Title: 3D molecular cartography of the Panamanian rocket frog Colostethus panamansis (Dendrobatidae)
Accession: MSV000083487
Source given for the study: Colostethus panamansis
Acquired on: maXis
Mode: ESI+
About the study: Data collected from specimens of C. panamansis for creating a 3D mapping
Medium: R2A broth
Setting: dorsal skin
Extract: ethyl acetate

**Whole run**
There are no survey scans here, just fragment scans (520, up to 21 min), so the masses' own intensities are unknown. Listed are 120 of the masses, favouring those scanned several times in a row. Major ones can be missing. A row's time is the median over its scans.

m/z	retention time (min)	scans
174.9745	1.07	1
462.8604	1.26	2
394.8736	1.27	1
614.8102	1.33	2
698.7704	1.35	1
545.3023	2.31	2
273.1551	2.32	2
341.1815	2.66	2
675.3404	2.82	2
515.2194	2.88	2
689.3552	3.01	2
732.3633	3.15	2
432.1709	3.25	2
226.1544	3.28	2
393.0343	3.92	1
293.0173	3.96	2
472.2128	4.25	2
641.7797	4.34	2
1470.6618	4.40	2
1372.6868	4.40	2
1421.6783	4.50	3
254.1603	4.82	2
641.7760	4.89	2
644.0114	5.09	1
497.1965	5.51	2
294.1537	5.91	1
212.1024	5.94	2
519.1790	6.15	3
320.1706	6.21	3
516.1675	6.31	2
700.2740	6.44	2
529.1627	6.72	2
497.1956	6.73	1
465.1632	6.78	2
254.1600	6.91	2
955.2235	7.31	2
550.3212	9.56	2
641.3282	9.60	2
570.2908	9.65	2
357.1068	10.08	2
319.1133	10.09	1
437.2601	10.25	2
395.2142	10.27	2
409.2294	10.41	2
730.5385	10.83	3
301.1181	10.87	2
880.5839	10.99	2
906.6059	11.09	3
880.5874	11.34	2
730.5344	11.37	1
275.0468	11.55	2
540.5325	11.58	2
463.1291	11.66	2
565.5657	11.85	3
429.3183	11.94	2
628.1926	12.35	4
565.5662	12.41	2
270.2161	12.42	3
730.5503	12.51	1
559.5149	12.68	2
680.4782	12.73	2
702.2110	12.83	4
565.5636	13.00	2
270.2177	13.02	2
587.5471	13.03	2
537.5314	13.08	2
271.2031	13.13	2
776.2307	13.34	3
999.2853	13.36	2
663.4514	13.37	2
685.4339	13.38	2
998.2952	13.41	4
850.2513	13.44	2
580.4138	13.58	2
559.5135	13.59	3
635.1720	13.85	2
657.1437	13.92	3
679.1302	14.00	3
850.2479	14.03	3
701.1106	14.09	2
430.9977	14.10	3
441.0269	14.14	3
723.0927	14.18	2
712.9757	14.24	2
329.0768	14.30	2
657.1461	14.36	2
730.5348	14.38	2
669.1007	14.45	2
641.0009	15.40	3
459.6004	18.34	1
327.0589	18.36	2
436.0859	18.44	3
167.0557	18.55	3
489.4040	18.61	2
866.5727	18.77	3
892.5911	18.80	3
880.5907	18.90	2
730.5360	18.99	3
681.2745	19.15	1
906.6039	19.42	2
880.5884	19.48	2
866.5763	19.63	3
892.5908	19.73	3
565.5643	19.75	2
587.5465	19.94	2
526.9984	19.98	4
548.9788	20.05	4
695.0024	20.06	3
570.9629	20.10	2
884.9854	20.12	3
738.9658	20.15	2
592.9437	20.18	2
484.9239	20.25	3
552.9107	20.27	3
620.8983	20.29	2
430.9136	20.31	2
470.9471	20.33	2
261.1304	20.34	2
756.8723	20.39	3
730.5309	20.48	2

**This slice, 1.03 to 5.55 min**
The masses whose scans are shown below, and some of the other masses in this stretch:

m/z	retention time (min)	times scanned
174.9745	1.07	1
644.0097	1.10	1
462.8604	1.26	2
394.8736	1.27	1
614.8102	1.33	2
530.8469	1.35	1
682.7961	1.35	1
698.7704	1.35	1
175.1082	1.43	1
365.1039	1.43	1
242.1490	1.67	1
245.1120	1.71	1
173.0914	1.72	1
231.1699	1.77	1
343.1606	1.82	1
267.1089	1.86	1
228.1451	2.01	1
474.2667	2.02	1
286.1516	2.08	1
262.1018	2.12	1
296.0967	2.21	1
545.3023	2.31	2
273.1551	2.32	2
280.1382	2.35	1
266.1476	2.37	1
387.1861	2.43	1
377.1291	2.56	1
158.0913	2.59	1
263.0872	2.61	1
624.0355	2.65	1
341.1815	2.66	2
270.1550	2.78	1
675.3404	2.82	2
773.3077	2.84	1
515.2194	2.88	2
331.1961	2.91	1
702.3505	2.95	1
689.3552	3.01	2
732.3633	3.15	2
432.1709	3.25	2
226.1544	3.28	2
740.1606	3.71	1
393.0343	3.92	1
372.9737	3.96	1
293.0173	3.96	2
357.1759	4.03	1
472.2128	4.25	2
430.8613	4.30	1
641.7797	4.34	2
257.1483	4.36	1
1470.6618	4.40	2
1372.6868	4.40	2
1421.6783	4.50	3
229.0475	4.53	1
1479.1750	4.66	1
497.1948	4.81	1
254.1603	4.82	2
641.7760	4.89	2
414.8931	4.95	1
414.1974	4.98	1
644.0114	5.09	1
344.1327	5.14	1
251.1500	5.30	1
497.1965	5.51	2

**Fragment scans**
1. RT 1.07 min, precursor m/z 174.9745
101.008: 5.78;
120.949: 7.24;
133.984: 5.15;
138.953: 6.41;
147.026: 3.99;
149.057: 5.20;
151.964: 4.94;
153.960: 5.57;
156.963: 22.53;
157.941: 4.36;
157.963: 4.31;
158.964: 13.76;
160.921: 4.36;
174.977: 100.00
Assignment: Losses from the precursor: H2O to 156.963, 2 H2O to 138.953.

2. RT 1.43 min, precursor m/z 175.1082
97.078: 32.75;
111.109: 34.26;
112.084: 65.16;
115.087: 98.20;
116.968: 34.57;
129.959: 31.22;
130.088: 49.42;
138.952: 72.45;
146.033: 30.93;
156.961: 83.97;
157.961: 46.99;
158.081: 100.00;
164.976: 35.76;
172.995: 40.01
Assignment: C7H15N2O3+; most likely C7H14N2O3 as [M+H]+. No structure assigned.

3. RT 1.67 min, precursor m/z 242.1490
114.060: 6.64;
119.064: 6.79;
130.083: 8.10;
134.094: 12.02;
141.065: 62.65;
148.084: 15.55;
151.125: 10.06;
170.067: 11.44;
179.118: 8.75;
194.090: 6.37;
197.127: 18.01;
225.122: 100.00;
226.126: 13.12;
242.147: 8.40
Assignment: Formula only (level 4): C11H19N3O3, [M+H]+.
Fragment ions:
  m/z 141.065 C6H9N2O2+
  m/z 179.118 C10H15N2O+ loss of CH5NO2
  m/z 197.127 C10H17N2O2+ loss of CH3NO
  m/z 225.122 C11H17N2O3+ loss of NH3
  m/z 242.147 precursor

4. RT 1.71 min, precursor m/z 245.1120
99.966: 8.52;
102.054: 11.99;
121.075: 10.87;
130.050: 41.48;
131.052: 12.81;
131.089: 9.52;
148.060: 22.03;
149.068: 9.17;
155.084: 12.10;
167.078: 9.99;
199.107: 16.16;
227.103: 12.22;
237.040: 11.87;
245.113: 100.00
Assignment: Losses from the precursor: CH2O2 to 199.107. Fragments with one fitting formula: 102.054 C4H8NO2+.

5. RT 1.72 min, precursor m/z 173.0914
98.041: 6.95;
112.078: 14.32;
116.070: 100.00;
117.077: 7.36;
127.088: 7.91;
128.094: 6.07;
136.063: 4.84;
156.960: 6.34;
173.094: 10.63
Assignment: Ranked ion formulas (unconfirmed): C7H13N2O3+, score 0.82. Top candidate: [M+H]+ of C7H12N2O3. Under C7H13N2O3+: assigned product ions: 127.088 C6H11N2O+, 116.070 C5H10NO2+.

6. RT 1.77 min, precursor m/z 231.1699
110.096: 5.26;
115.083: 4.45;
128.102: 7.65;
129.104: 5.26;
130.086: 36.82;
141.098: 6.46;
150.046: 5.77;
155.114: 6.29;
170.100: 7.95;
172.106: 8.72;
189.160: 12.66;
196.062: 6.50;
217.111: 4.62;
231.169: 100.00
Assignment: Ranked ion formulas (unconfirmed): C11H23N2O3+, score 0.11. Losses from the precursor: C2H2O to 189.160. Fragments with one fitting formula: 129.104 C6H13N2O+.

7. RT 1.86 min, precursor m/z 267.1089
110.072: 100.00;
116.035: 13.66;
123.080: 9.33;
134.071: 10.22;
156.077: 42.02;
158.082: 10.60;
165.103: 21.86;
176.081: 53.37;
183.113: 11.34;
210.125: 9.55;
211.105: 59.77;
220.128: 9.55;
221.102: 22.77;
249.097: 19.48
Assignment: C11H15N4O4+; most likely C11H14N4O4 as [M+H]+. No structure assigned.
Fragment ions:
  m/z 110.072 C5H8N3+
  m/z 116.035 C4H6NO3+
  m/z 123.080 C8H11O+
  m/z 134.071 C7H8N3+
  m/z 156.077 C6H10N3O2+
  m/z 165.103 C9H13N2O+
  m/z 176.081 C9H10N3O+ loss of C2H5NO3
  m/z 183.113 C9H15N2O2+ loss of C2N2O2
  m/z 221.102 C10H13N4O2+ loss of CH2O2
  m/z 249.097 C11H13N4O3+ loss of H2O

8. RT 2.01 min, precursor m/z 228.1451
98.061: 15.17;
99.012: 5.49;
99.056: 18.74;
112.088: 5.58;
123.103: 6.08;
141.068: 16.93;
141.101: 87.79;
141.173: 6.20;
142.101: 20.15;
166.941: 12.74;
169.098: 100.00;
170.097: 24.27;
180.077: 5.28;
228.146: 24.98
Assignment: C9H18N5O2+; most likely C9H17N5O2 as [M+H]+. No structure assigned.
Fragment ions:
  m/z 98.061 C5H8NO+
  m/z 99.056 C4H7N2O+
  m/z 141.068 C6H9N2O2+ loss of C3H9N3
  m/z 141.101 C7H13N2O+ loss of C2H5N3O
  m/z 169.098 C8H13N2O2+ loss of CH5N3
  m/z 228.146 precursor
Possible structures for C9H17N5O2 [M+H]+ (probability):
  CC1NC(=O)C(CCCNC(=N)N)NC1=O (in silico) (15%)
  none of these (85%)

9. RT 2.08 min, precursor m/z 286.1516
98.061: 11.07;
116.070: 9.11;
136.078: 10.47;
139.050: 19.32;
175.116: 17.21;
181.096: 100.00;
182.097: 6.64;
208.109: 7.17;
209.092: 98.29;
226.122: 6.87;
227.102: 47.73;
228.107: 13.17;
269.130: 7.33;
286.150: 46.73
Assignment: C11H20N5O4+; most likely C11H19N5O4 as [M+H]+. No structure assigned.
Fragment ions:
  m/z 98.061 C5H8NO+
  m/z 116.070 C5H10NO2+
  m/z 136.078 C8H10NO+
  m/z 139.050 C6H7N2O2+
  m/z 181.096 C9H13N2O2+
  m/z 208.109 C10H14N3O2+ loss of CH6N2O2
  m/z 209.092 C10H13N2O3+ loss of CH7N3O
  m/z 227.102 C10H15N2O4+ loss of CH5N3
  m/z 286.150 precursor
Possible structures for C11H19N5O4 [M+H]+ (probability):
  cyclo(L-arginyl-glutamyl), N=C(N)NCCCC1NC(=O)C(CCC(=O)O)NC1=O (50%)
  NC(N)=NCCCC(NC(=O)C1CCC(=O)N1)C(=O)O (3%)
  none of these (47%)

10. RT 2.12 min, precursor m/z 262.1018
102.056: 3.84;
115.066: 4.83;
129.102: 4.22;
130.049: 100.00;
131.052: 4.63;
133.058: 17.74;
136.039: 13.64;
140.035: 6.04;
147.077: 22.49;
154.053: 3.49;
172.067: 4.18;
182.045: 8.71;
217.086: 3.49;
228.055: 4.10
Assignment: C9H16N3O6+; most likely C9H15N3O6 as [M+H]+. No structure assigned.
Fragment ions:
  m/z 129.102 C6H13N2O+
  m/z 130.049 C5H8NO3+
  m/z 136.039 C7H6NO2+
  m/z 140.035 C6H6NO3+
  m/z 147.077 C5H11N2O3+
  m/z 182.045 C8H8NO4+

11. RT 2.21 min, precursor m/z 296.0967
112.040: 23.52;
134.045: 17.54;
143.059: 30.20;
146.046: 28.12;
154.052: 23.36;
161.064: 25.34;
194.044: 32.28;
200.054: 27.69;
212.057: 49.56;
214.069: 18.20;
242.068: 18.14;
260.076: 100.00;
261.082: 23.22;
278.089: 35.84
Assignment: C10H18NO9+; most likely C10H17NO9 as [M+H]+. No structure assigned. Likely class: Carboxylic acids and derivatives.
Fragment ions:
  m/z 112.040 C5H6NO2+
  m/z 134.045 C4H8NO4+
  m/z 146.046 C5H8NO4+
  m/z 194.044 C9H8NO4+
  m/z 200.054 C8H10NO5+
  m/z 212.057 C9H10NO5+
  m/z 242.068 C10H12NO6+ loss of 3 H2O
  m/z 260.076 C10H14NO7+ loss of 2 H2O
  m/z 278.089 C10H16NO8+ loss of H2O
Possible structures for C10H17NO9 [M+H]+ (probability):
  O=C(O)CC(NCC(=O)C(O)C(O)C(O)CO)C(=O)O (17%)
  none of these (83%)

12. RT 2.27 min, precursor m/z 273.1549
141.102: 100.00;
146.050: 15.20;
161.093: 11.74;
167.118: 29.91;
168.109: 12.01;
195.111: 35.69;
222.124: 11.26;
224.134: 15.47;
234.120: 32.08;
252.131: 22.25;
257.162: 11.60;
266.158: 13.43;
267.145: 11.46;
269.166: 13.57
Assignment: Not annotated.

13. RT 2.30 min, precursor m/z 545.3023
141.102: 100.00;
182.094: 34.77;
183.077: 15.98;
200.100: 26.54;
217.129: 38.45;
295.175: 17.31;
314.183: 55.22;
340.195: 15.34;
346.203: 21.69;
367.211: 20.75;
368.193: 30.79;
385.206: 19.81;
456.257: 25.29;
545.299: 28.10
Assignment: [M+H]+ of C22H40N8O8; a weak lead is None-AqKAA[3-NH2-G], CC(N)C(=O)NC(CCC(=O)NC(CCCCNC(=O)CN)C(=O)NC(C)C(=O)NC(C)C(=O)O)C(N)=O or something close to it.
Fragment ions:
  m/z 141.102 C7H13N2O+
  m/z 183.077 C8H11N2O3+
  m/z 217.129 C8H17N4O3+
  m/z 456.257 C19H34N7O6+ loss of C3H7NO2
  m/z 545.299 precursor

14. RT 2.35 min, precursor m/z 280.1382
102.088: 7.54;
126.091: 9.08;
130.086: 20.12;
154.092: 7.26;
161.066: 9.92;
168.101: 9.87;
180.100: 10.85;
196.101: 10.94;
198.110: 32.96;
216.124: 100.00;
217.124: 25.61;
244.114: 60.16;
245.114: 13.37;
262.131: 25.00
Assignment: Losses from the precursor: CH2O2 + H2O to 216.124.

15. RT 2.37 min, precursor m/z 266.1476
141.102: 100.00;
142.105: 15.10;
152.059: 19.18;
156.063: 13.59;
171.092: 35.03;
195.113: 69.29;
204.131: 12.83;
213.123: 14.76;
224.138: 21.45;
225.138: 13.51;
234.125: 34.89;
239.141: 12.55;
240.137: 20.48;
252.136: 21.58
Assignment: Losses from the precursor: C2H2O to 224.138.

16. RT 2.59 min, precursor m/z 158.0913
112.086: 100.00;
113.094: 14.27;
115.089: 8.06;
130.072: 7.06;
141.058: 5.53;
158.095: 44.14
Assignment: Ranked ion formulas (unconfirmed): C6H12N3O2+, score 0.15. Losses from the precursor: CH2O2 to 112.086.

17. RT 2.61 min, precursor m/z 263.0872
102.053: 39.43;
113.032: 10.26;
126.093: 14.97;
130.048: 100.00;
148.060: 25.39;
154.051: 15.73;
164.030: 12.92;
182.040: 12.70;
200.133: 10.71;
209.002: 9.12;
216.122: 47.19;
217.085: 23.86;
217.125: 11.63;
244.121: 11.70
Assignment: Fragments with one fitting formula: 102.053 C4H8NO2+.

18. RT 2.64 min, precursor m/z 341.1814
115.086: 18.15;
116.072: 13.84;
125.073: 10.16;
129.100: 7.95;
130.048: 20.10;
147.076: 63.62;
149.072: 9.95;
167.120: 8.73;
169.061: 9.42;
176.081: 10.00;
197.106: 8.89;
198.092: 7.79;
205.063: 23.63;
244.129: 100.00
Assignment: Fragments with one fitting formula: 116.072 C5H10NO2+, 115.086 C5H11N2O+.

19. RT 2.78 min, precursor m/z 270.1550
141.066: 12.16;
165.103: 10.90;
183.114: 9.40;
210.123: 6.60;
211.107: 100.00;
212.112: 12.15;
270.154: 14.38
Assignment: C11H20N5O3+; most likely C11H19N5O3 as [M+H]+. No structure assigned.
Fragment ions:
  m/z 141.066 C6H9N2O2+
  m/z 165.103 C9H13N2O+
  m/z 183.114 C9H15N2O2+ loss of C2H5N3O
  m/z 210.123 C10H16N3O2+ loss of CH4N2O
  m/z 211.107 C10H15N2O3+ loss of CH5N3
  m/z 270.154 precursor
Possible structures for C11H19N5O3 [M+H]+ (probability):
  N=C(N)NCCCC1NC(=O)C2CC(O)CN2C1=O (in silico) (15%)
  NC(N)=NCCCC1NC2CCC(C(=O)O)N2C1=O (in silico) (3%)
  none of these (82%)

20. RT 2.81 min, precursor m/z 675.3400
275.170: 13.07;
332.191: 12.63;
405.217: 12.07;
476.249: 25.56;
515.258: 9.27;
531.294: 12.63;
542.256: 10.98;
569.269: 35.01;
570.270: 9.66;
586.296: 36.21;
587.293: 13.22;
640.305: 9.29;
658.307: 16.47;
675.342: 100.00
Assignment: Losses from the precursor: H2O + NH3 to 640.305.

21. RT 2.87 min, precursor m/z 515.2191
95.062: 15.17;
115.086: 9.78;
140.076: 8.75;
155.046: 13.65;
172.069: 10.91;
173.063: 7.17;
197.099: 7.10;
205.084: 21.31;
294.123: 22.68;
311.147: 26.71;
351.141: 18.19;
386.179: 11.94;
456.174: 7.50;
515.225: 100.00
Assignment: Losses from the precursor: C5H7NO3 to 386.179. Fragments with one fitting formula: 115.086 C5H11N2O+, 95.062 C5H7N2+.

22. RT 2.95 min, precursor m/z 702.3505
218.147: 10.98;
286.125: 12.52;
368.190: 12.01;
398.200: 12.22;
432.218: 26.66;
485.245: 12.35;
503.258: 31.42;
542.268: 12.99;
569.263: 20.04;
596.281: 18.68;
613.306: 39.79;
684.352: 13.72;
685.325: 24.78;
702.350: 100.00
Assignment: Losses from the precursor: NH3 to 685.325.

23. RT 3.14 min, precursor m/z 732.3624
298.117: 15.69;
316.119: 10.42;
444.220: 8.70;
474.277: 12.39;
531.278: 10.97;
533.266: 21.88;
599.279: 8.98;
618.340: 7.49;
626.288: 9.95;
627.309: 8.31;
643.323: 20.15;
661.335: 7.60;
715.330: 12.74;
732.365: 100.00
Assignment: Losses from the precursor: NH3 to 715.330.

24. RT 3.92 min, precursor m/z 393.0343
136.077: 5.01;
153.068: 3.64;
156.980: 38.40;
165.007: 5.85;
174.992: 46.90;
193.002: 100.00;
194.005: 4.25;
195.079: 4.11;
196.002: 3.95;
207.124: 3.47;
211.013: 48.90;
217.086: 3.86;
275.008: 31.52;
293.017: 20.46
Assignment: Ranked ion formulas (unconfirmed): C10H19O12P2+, score 0.33.

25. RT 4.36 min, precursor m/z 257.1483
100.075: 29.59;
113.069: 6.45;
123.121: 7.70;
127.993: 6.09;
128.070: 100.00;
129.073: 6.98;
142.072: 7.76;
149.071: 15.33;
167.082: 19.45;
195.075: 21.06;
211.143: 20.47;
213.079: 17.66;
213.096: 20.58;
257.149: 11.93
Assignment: Ranked ion formulas (unconfirmed): C12H21N2O4+, score 0.56. Top candidate: [M+H]+ of C12H20N2O4. Under C12H21N2O4+: peaks explained: 211.143 C11H19N2O2+, 195.075 C9H11N2O3+, 167.082 C8H11N2O2+, 128.070 C6H10NO2+, 113.069 C5H9N2O+, 100.075 C5H10NO+. Losses from the precursor: CH2O2 to 211.143.

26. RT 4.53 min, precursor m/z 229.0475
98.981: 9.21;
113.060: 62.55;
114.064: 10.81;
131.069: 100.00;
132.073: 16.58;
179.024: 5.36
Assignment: C6H14O7P+; most likely C6H13O7P as [M+H]+. No structure assigned.
Fragment ions:
  m/z 113.060 C6H9O2+
  m/z 131.069 C6H11O3+ loss of H3PO4
Possible structures for C6H13O7P [M+H]+ (probability):
  5-phosphomevalonate, CC(O)(CCOP(=O)(O)O)CC(=O)O (43%)
  [(2R,3S)-2,3-dihydroxy-4-oxohexyl] dihydrogen phosphate, CCC(=O)C(O)C(O)COP(=O)(O)O (7%)
  PA 3:0, CCC(=O)OCC(O)COP(=O)(O)O (4%)
  none of these (46%)

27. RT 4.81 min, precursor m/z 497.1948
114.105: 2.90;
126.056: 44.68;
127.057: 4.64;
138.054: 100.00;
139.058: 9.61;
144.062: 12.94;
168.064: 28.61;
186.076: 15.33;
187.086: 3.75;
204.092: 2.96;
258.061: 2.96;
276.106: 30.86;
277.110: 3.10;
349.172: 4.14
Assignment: [M+H]+ of C19H32N2O13; probably (NAG)(NAM)-None, CC(=O)NC1C(OC2C(CO)OC(O)C(NC(C)=O)C2OC(C)C(=O)O)OC(CO)C(O)C1O or a near isomer. Likely class: Organooxygen compounds.
Fragment ions:
  m/z 126.056 C6H8NO2+
  m/z 138.054 C7H8NO2+
  m/z 186.076 C8H12NO4+
  m/z 276.106 C11H18NO7+
Possible structures for C19H32N2O13 [M+H]+ (probability):
  (NAG)(NAM)-None, CC(=O)NC1C(OC2C(CO)OC(O)C(NC(C)=O)C2OC(C)C(=O)O)OC(CO)C(O)C1O (11%)
  beta-MurNAc-(1->4)-GlcpNAc, CC(=O)NC1C(O)OC(CO)C(OC2OC(CO)C(O)C(OC(C)C(=O)O)C2NC(C)=O)C1O (11%)
  none of these (78%)

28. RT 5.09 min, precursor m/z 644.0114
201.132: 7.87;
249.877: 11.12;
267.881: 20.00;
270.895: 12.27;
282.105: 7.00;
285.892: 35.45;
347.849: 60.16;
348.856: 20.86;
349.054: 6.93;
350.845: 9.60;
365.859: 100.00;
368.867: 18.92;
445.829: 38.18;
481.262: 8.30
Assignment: Reads as inorganic or metal-containing ion.

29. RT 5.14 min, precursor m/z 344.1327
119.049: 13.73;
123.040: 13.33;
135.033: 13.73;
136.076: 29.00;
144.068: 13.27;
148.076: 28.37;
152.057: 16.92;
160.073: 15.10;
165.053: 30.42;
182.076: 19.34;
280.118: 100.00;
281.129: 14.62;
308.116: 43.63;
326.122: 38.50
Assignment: C15H22NO8+; most likely C15H21NO8 as [M+H]+. No structure assigned.
Fragment ions:
  m/z 119.049 C8H7O+
  m/z 136.076 C8H10NO+
  m/z 148.076 C9H10NO+
  m/z 152.057 C4H10NO5+
  m/z 165.053 C9H9O3+
  m/z 280.118 C14H18NO5+ loss of CH2O2 + H2O
  m/z 308.116 C15H18NO6+ loss of 2 H2O
  m/z 326.122 C15H20NO7+ loss of H2O
Possible structures for C15H21NO8 [M+H]+ (probability):
  O=C(O)C(Cc1ccc(O)cc1)NCC(=O)C(O)C(O)C(O)CO (9%)
  N-(1-deoxy-fructopyranos-1-yl)-tyrosine betaine, O=C(O)C(Cc1ccc(O)cc1)NCC1(O)OCC(O)C(O)C1O (4%)
  none of these (87%)

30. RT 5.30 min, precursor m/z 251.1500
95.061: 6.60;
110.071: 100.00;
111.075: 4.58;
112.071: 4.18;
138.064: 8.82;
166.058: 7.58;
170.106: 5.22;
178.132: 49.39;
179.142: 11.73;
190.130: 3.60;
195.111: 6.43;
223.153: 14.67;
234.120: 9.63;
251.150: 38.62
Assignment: Ion formula C12H19N4O2+; adduct and structure open.
Fragment ions:
  m/z 95.061 C5H7N2+
  m/z 110.071 C5H8N3+
  m/z 178.132 C10H16N3+ loss of C2H3NO2
  m/z 195.111 C10H15N2O2+ loss of C2H4N2
  m/z 223.153 C11H19N4O+ loss of CO
  m/z 251.150 precursor

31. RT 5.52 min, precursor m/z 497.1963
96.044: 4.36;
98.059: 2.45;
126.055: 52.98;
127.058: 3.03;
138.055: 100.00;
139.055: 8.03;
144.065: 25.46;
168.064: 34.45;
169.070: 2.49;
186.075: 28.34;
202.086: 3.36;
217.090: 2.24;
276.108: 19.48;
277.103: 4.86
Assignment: [M+H]+ of C19H32N2O13; probably (NAG)(NAM)-None, CC(=O)NC1C(OC2C(CO)OC(O)C(NC(C)=O)C2OC(C)C(=O)O)OC(CO)C(O)C1O or a near isomer.
Fragment ions:
  m/z 96.044 C5H6NO+
  m/z 126.055 C6H8NO2+
  m/z 138.055 C7H8NO2+
  m/z 139.055 C11H7+
  m/z 144.065 C6H10NO3+
  m/z 168.064 C8H10NO3+
  m/z 186.075 C8H12NO4+
  m/z 276.108 C11H18NO7+
  m/z 277.103 C10H17N2O7+
Possible structures for C19H32N2O13 [M+H]+ (probability):
  (NAG)(NAM)-None, CC(=O)NC1C(OC2C(CO)OC(O)C(NC(C)=O)C2OC(C)C(=O)O)OC(CO)C(O)C1O (11%)
  beta-MurNAc-(1->4)-GlcpNAc, CC(=O)NC1C(O)OC(CO)C(OC2OC(CO)C(O)C(OC(C)C(=O)O)C2NC(C)=O)C1O (11%)
  none of these (78%)

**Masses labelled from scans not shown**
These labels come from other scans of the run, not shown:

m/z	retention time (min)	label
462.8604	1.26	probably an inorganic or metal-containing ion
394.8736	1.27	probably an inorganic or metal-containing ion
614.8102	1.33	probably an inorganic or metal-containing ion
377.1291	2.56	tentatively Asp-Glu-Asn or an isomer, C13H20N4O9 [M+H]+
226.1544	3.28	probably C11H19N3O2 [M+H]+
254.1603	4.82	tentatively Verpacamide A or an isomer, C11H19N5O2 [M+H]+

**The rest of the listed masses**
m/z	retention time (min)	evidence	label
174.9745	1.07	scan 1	unknown
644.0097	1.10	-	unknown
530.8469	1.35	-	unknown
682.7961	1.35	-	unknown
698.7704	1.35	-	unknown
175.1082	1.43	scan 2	probably C7H14N2O3 [M+H]+
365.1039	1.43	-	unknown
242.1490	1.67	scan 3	probably C11H19N3O3 [M+H]+
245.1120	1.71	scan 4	unknown
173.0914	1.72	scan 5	unknown
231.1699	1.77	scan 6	unknown
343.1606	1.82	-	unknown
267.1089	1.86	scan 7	probably C11H14N4O4 [M+H]+
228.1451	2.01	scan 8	probably C9H17N5O2 [M+H]+
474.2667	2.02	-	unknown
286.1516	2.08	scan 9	probably C11H19N5O4 [M+H]+
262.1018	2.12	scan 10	probably C9H15N3O6 [M+H]+
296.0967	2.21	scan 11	probably C10H17NO9 [M+H]+
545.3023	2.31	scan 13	tentatively None-AqKAA[3-NH2-G] or an isomer, C22H40N8O8 [M+H]+
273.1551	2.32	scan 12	unknown
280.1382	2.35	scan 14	unknown
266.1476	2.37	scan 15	unknown
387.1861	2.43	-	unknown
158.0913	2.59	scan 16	unknown
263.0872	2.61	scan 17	unknown
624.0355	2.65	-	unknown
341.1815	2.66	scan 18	unknown
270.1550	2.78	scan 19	probably C11H19N5O3 [M+H]+
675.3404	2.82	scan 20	unknown
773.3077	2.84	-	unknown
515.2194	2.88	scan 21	unknown
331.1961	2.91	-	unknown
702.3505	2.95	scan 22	unknown
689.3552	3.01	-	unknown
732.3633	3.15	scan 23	unknown
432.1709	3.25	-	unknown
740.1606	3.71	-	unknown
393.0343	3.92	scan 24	unknown
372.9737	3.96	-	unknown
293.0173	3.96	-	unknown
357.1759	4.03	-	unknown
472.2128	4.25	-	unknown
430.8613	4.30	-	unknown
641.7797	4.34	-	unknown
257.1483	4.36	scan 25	unknown
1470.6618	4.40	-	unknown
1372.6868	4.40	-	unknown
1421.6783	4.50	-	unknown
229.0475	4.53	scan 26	probably C6H13O7P [M+H]+
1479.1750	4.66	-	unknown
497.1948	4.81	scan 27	likely (NAG)(NAM)-None or an isomer, C19H32N2O13 [M+H]+
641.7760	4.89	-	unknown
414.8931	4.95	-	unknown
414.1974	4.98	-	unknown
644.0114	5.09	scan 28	probably an inorganic or metal-containing ion
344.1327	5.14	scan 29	probably C15H21NO8 [M+H]+
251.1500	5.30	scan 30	C12H19N4O2+
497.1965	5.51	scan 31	likely (NAG)(NAM)-None or an isomer, C19H32N2O13 [M+H]+